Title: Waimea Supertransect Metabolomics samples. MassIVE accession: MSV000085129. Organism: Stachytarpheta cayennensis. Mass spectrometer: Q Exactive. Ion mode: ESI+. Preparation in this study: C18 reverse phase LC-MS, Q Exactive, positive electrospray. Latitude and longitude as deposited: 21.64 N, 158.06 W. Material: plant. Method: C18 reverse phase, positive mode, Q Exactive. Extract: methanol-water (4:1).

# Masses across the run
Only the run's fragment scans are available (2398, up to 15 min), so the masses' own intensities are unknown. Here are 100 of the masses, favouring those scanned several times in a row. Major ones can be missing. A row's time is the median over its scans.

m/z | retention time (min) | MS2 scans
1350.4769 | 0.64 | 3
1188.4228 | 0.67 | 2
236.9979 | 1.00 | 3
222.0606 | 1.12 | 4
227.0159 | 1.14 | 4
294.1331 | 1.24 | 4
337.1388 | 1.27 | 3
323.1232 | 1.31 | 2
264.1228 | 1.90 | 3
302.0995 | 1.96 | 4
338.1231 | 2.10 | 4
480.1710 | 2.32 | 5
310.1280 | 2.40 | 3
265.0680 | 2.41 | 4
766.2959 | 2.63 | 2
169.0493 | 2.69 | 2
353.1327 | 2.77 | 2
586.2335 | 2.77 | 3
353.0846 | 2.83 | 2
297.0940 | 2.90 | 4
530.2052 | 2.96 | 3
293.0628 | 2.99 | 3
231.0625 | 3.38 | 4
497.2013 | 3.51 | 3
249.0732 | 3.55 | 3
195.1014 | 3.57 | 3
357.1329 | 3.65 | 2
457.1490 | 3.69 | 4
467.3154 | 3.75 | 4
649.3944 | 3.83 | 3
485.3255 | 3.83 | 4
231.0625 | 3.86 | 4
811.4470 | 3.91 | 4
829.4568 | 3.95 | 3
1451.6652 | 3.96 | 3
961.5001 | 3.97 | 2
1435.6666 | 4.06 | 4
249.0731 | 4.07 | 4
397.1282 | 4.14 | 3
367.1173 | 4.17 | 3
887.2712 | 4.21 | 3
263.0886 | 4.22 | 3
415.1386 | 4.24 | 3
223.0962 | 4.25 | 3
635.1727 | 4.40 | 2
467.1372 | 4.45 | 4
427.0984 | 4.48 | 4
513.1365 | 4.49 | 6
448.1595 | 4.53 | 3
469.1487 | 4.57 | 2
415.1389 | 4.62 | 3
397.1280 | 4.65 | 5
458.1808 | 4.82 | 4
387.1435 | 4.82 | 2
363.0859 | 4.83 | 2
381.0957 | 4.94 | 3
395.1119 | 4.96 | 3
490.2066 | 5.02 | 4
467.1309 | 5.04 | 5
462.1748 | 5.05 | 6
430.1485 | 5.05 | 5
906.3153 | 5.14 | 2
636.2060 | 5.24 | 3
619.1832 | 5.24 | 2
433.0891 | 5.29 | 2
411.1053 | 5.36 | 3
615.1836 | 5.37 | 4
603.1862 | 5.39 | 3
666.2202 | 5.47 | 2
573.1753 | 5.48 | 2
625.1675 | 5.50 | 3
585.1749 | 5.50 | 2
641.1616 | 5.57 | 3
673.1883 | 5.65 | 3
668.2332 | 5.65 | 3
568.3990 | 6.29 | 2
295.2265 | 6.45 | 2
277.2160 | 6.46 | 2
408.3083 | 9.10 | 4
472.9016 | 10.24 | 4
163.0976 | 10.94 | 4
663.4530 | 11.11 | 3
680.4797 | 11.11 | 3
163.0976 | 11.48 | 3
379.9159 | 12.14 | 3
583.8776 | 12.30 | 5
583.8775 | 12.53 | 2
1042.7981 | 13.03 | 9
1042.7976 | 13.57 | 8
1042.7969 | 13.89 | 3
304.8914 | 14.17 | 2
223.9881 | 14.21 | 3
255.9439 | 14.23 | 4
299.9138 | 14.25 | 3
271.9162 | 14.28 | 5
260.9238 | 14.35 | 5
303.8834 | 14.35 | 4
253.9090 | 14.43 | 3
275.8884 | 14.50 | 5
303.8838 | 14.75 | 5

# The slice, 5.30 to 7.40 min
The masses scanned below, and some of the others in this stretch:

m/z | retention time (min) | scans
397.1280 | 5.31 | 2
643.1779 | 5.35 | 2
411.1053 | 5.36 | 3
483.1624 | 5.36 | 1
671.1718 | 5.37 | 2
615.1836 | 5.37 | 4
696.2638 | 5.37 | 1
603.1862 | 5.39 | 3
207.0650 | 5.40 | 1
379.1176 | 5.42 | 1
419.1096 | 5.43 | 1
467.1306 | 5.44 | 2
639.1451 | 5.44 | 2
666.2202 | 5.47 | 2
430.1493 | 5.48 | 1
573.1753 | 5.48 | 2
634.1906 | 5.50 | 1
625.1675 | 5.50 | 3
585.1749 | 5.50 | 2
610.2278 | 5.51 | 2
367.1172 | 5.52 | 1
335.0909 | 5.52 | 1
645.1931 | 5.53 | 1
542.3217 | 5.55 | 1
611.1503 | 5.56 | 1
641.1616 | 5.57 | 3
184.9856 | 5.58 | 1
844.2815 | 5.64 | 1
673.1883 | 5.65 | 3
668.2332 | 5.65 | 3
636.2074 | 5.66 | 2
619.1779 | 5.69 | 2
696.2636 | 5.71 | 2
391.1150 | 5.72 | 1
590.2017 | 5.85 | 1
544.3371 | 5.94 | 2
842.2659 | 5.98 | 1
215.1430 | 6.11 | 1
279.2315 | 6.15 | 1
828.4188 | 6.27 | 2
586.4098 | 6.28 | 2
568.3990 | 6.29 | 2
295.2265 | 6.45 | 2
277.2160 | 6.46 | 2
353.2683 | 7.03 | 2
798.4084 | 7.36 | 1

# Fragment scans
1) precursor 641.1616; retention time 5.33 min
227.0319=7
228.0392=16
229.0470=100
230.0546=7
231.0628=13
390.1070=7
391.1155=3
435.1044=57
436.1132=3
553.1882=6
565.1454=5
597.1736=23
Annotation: Best ion formula, uncertain: C33H30NaO12+. Another ion of the same compound would help confirm this. (p = 0.73).
Annotated peaks:
  597.1736 C32H30NaO10+
  435.1044 C22H20NaO8+
  231.0628 C11H12NaO4+
  229.0470 C11H10NaO4+
  228.0392 C11H9NaO4+•
  227.0319 C11H8NaO4+

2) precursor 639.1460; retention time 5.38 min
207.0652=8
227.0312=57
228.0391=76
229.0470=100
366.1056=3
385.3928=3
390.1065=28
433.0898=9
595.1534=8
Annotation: Formula candidates: C33H28NaO12+ 0.56. Top candidate: [M+Na]+ of C33H28O12. Under C33H28NaO12+: peaks explained: 433.0898 C22H18NaO8+, 229.0470 C11H10NaO4+, 227.0312 C11H8NaO4+, 207.0652 C11H11O4+. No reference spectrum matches.

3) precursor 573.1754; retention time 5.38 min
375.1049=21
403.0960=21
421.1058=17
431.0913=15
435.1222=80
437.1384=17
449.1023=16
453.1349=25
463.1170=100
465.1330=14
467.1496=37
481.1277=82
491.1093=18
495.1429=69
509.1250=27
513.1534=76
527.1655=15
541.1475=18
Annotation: Best ion formula, uncertain: C32H29O10+. (p = 0.70).
Annotated peaks:
  513.1534 C30H25O8+
  509.1250 C30H21O8+
  495.1429 C30H23O7+
  481.1277 C29H21O7+
  467.1496 C29H23O6+
  465.1330 C29H21O6+
  463.1170 C29H19O6+
  453.1349 C28H21O6+
  437.1384 C28H21O5+
  435.1222 C28H19O5+

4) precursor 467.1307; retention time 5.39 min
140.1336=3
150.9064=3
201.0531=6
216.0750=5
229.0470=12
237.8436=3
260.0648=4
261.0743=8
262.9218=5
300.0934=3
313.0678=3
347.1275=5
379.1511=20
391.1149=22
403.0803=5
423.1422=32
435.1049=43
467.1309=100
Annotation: Likely formula C23H24O9 ([M+Na]+, ion C23H24NaO9+). (p = 0.97).
Annotated peaks:
  467.1309 C23H24NaO9+ precursor
  435.1049 C22H20NaO8+
  423.1422 C22H24NaO7+
  391.1149 C21H20NaO6+
  379.1511 C21H24NaO5+
  347.1275 C22H19O4+
  313.0678 C15H14NaO6+
  261.0743 C12H14NaO5+
  229.0470 C11H10NaO4+
  216.0750 C11H13NaO3+•
  201.0531 C10H10NaO3+

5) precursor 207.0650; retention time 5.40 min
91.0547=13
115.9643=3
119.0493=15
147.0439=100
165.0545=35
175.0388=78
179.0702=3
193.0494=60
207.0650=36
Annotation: The ion is C11H11O4+. (p = 1.00).
Annotated peaks:
  207.0650 C11H11O4+ precursor
  193.0494 C10H9O4+
  175.0388 C10H7O3+
  165.0545 C9H9O3+
  147.0439 C9H7O2+
  119.0493 C8H7O+
  91.0547 C7H7+

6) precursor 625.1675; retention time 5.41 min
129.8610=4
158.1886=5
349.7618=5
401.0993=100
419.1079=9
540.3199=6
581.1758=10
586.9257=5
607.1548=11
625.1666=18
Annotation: Best ion formula, uncertain: C33H30NaO11+. Another ion of the same compound would help confirm this. (p = 0.79).
Annotated peaks:
  625.1666 C33H30NaO11+ precursor
  401.0993 C22H18NaO6+

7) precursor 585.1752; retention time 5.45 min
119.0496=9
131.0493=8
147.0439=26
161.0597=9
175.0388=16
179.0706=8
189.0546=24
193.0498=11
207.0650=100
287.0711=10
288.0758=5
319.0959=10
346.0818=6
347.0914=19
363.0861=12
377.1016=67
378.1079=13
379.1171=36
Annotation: Best ion formula, uncertain: C33H29O10+. (p = 0.50).
Annotated peaks:
  379.1171 C22H19O6+
  377.1016 C22H17O6+
  363.0861 C21H15O6+
  347.0914 C21H15O5+
  319.0959 C20H15O4+
  287.0711 C19H11O3+
  207.0650 C11H11O4+
  193.0498 C10H9O4+
  189.0546 C11H9O3+
  179.0706 C10H11O3+
  175.0388 C10H7O3+
  161.0597 C10H9O2+
  147.0439 C9H7O2+
  131.0493 C9H7O+
  119.0496 C8H7O+

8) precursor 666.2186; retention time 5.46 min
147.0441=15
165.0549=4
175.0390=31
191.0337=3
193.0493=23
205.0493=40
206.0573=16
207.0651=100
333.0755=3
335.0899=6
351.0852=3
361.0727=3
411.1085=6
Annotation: Best ion formula, uncertain: C34H36NO13+. Another ion of the same compound would help confirm this. (p = 0.67).
Annotated peaks:
  411.1085 C22H19O8+
  207.0651 C11H11O4+
  206.0573 C11H10O4+•
  205.0493 C11H9O4+
  193.0493 C10H9O4+
  175.0390 C10H7O3+
  165.0549 C9H9O3+
  147.0441 C9H7O2+

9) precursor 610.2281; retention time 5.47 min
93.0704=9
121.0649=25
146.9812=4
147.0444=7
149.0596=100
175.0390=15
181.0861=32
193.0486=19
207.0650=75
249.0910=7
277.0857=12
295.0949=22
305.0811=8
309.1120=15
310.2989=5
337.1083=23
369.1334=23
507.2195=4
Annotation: Likely formula C32H32O11 ([M+NH4]+, ion C32H36NO11+). (p = 0.78).
Annotated peaks:
  369.1334 C21H21O6+
  337.1083 C20H17O5+
  309.1120 C19H17O4+
  305.0811 C19H13O4+
  277.0857 C18H13O3+
  249.0910 C17H13O2+
  207.0650 C11H11O4+
  181.0861 C10H13O3+
  175.0390 C10H7O3+
  149.0596 C9H9O2+
  147.0444 C9H7O2+
  121.0649 C8H9O+
  93.0704 C7H9+

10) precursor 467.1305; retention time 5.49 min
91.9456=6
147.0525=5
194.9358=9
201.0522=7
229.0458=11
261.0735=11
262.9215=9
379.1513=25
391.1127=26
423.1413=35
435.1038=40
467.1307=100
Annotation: Likely formula C23H24O9 ([M+Na]+, ion C23H24NaO9+).

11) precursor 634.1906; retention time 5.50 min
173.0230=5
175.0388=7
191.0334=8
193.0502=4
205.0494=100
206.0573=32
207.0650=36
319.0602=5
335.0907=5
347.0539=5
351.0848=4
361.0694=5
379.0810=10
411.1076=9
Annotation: Best ion formula, uncertain: C33H32NO12+. (p = 0.61).
Annotated peaks:
  411.1076 C22H19O8+
  379.0810 C21H15O7+
  335.0907 C20H15O5+
  319.0602 C19H11O5+
  207.0650 C11H11O4+
  206.0573 C11H10O4+•
  205.0494 C11H9O4+
  191.0334 C10H7O4+
  175.0388 C10H7O3+

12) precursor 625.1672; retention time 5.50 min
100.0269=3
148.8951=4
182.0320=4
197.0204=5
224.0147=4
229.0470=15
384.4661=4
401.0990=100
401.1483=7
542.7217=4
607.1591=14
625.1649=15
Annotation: Best ion formula, uncertain: C33H30NaO11+. Another ion of the same compound would help confirm this. (p = 0.75).
Annotated peaks:
  625.1649 C33H30NaO11+ precursor
  607.1591 C33H28NaO10+
  401.0990 C22H18NaO6+
  229.0470 C11H10NaO4+
  197.0204 C10H6NaO3+

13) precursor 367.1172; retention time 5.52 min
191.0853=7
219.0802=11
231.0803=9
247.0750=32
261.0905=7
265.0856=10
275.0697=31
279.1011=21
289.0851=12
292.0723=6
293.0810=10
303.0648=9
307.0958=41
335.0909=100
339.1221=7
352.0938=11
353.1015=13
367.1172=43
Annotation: Likely formula C21H18O6 ([M+H]+, ion C21H19O6+). (p = 0.83).
Annotated peaks:
  367.1172 C21H19O6+ precursor
  353.1015 C20H17O6+
  352.0938 C20H16O6+•
  339.1221 C20H19O5+
  335.0909 C20H15O5+
  303.0648 C19H11O4+
  293.0810 C18H13O4+
  279.1011 C18H15O3+
  275.0697 C18H11O3+
  265.0856 C17H13O3+
  261.0905 C18H13O2+
  247.0750 C17H11O2+
  231.0803 C17H11O+
  219.0802 C16H11O+
  191.0853 C15H11+

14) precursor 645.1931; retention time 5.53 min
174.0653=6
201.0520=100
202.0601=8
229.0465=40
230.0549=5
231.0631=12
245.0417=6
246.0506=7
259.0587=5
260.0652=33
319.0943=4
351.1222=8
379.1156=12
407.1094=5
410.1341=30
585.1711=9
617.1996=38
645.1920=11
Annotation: Best ion formula, uncertain: C33H34NaO12+. Another ion of the same compound would help confirm this. (p = 0.50).
Annotated peaks:
  645.1920 C33H34NaO12+ precursor
  617.1996 C32H34NaO11+
  410.1341 C21H23NaO7+•
  407.1094 C21H20NaO7+
  379.1156 C20H20NaO6+
  351.1222 C21H19O5+
  319.0943 C18H16NaO4+
  260.0652 C12H13NaO5+•
  259.0587 C12H12NaO5+
  245.0417 C11H10NaO5+
  231.0631 C11H12NaO4+
  229.0465 C11H10NaO4+
  201.0520 C10H10NaO3+

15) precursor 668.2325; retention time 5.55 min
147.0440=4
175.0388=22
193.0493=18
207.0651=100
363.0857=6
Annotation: Best ion formula, uncertain: C34H38NO13+. (p = 0.70).
Annotated peaks:
  363.0857 C21H15O6+
  207.0651 C11H11O4+
  193.0493 C10H9O4+
  175.0388 C10H7O3+
  147.0440 C9H7O2+

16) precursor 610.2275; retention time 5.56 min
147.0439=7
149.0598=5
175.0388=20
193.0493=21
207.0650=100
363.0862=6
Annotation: Best ion formula, uncertain: C32H36NO11+. (p = 0.80).
Annotated peaks:
  363.0862 C21H15O6+
  207.0650 C11H11O4+
  193.0493 C10H9O4+
  175.0388 C10H7O3+
  149.0598 C9H9O2+
  147.0439 C9H7O2+

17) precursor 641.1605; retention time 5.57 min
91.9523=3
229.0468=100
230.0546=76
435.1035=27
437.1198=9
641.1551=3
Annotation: Best ion formula, uncertain: C33H30NaO12+. Another ion of the same compound would help confirm this. (p = 0.57).
Annotated peaks:
  437.1198 C22H22NaO8+
  230.0546 C11H11NaO4+•
  229.0468 C11H10NaO4+

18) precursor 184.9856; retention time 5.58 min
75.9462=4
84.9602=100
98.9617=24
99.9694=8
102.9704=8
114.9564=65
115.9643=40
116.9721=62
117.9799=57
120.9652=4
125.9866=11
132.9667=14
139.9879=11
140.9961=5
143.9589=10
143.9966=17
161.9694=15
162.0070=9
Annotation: Reads as inorganic or metal-containing ion. (p = 0.80)

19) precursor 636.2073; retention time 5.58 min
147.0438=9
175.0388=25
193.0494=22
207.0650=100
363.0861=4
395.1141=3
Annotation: Likely formula C33H30O12 ([M+NH4]+, ion C33H34NO12+). (p = 0.87).
Annotated peaks:
  207.0650 C11H11O4+
  193.0494 C10H9O4+
  175.0388 C10H7O3+
  147.0438 C9H7O2+

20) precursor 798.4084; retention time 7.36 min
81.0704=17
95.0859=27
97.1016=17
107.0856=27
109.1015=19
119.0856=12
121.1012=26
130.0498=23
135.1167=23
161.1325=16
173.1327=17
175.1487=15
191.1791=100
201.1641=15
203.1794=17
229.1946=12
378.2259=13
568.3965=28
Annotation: Best ion formula, uncertain: C40H64NO13S+. (p = 0.53).
Annotated peaks:
  378.2259 C25H32NS+
  229.1946 C17H25+
  203.1794 C15H23+
  201.1641 C15H21+
  191.1791 C14H23+
  175.1487 C13H19+
  173.1327 C13H17+
  161.1325 C12H17+
  135.1167 C10H15+
  130.0498 C5H8NO3+
  121.1012 C9H13+
  119.0856 C9H11+
  109.1015 C8H13+
  107.0856 C8H11+
  97.1016 C7H13+
  95.0859 C7H11+
  81.0704 C6H9+

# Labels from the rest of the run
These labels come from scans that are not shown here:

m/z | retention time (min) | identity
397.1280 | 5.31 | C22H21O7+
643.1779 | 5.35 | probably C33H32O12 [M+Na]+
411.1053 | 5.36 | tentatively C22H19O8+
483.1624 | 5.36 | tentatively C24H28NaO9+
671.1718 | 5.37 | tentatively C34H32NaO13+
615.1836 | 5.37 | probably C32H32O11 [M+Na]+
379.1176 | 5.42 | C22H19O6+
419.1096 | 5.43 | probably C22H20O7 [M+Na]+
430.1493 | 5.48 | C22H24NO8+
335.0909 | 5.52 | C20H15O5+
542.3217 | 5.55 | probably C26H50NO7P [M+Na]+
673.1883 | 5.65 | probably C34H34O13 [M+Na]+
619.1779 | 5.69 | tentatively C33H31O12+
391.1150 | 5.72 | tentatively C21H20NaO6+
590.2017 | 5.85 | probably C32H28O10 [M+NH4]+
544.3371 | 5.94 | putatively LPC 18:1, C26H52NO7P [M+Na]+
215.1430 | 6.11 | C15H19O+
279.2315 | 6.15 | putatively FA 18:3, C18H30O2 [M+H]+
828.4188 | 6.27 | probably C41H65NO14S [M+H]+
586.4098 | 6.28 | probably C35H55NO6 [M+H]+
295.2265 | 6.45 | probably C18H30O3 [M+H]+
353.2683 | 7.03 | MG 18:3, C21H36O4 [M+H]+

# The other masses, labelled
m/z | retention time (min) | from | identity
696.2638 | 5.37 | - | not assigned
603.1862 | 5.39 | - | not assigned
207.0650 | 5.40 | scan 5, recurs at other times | C11H11O4+ (perhaps background, or a peak's tail)
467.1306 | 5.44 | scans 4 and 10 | probably C23H24O9 [M+Na]+
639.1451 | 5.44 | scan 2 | not assigned
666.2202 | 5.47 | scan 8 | tentatively C34H36NO13+
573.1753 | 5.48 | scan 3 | tentatively C32H29O10+
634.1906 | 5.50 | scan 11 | tentatively C33H32NO12+
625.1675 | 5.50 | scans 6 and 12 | tentatively C33H30NaO11+
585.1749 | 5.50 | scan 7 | tentatively C33H29O10+
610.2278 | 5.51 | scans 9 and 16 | probably C32H32O11 [M+NH4]+
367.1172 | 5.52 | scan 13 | probably C21H18O6 [M+H]+
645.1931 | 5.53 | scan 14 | tentatively C33H34NaO12+
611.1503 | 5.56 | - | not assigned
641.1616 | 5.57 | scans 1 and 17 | tentatively C33H30NaO12+
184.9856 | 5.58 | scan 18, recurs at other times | probably an inorganic or metal-containing ion (perhaps background, or a peak's tail)
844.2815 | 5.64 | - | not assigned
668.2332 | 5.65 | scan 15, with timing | probably [M+NH4]+ of the molecule that gives 673.1883 (C34H34O13)
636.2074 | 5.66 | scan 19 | probably C33H30O12 [M+NH4]+
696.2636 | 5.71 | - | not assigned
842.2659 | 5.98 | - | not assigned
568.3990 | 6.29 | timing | probably [M+H-H2O]+ of the molecule that gives 586.4098 (C35H55NO6)
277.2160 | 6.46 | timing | probably [M+H-H2O]+ of the molecule that gives 295.2265 (C18H30O3)
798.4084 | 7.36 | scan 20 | tentatively C40H64NO13S+

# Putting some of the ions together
- At 5.65 min, 2 masses probably come from one molecule, C34H34O13: 673.1883 [M+Na]+ and 668.2332 [M+NH4]+.
- At 6.28 min, 2 masses probably come from one molecule, C35H55NO6: 586.4098 [M+H]+ and 568.3990 [M+H-H2O]+.
- At 6.45 min, 2 masses probably come from one molecule, C18H30O3: 295.2265 [M+H]+ and 277.2160 [M+H-H2O]+.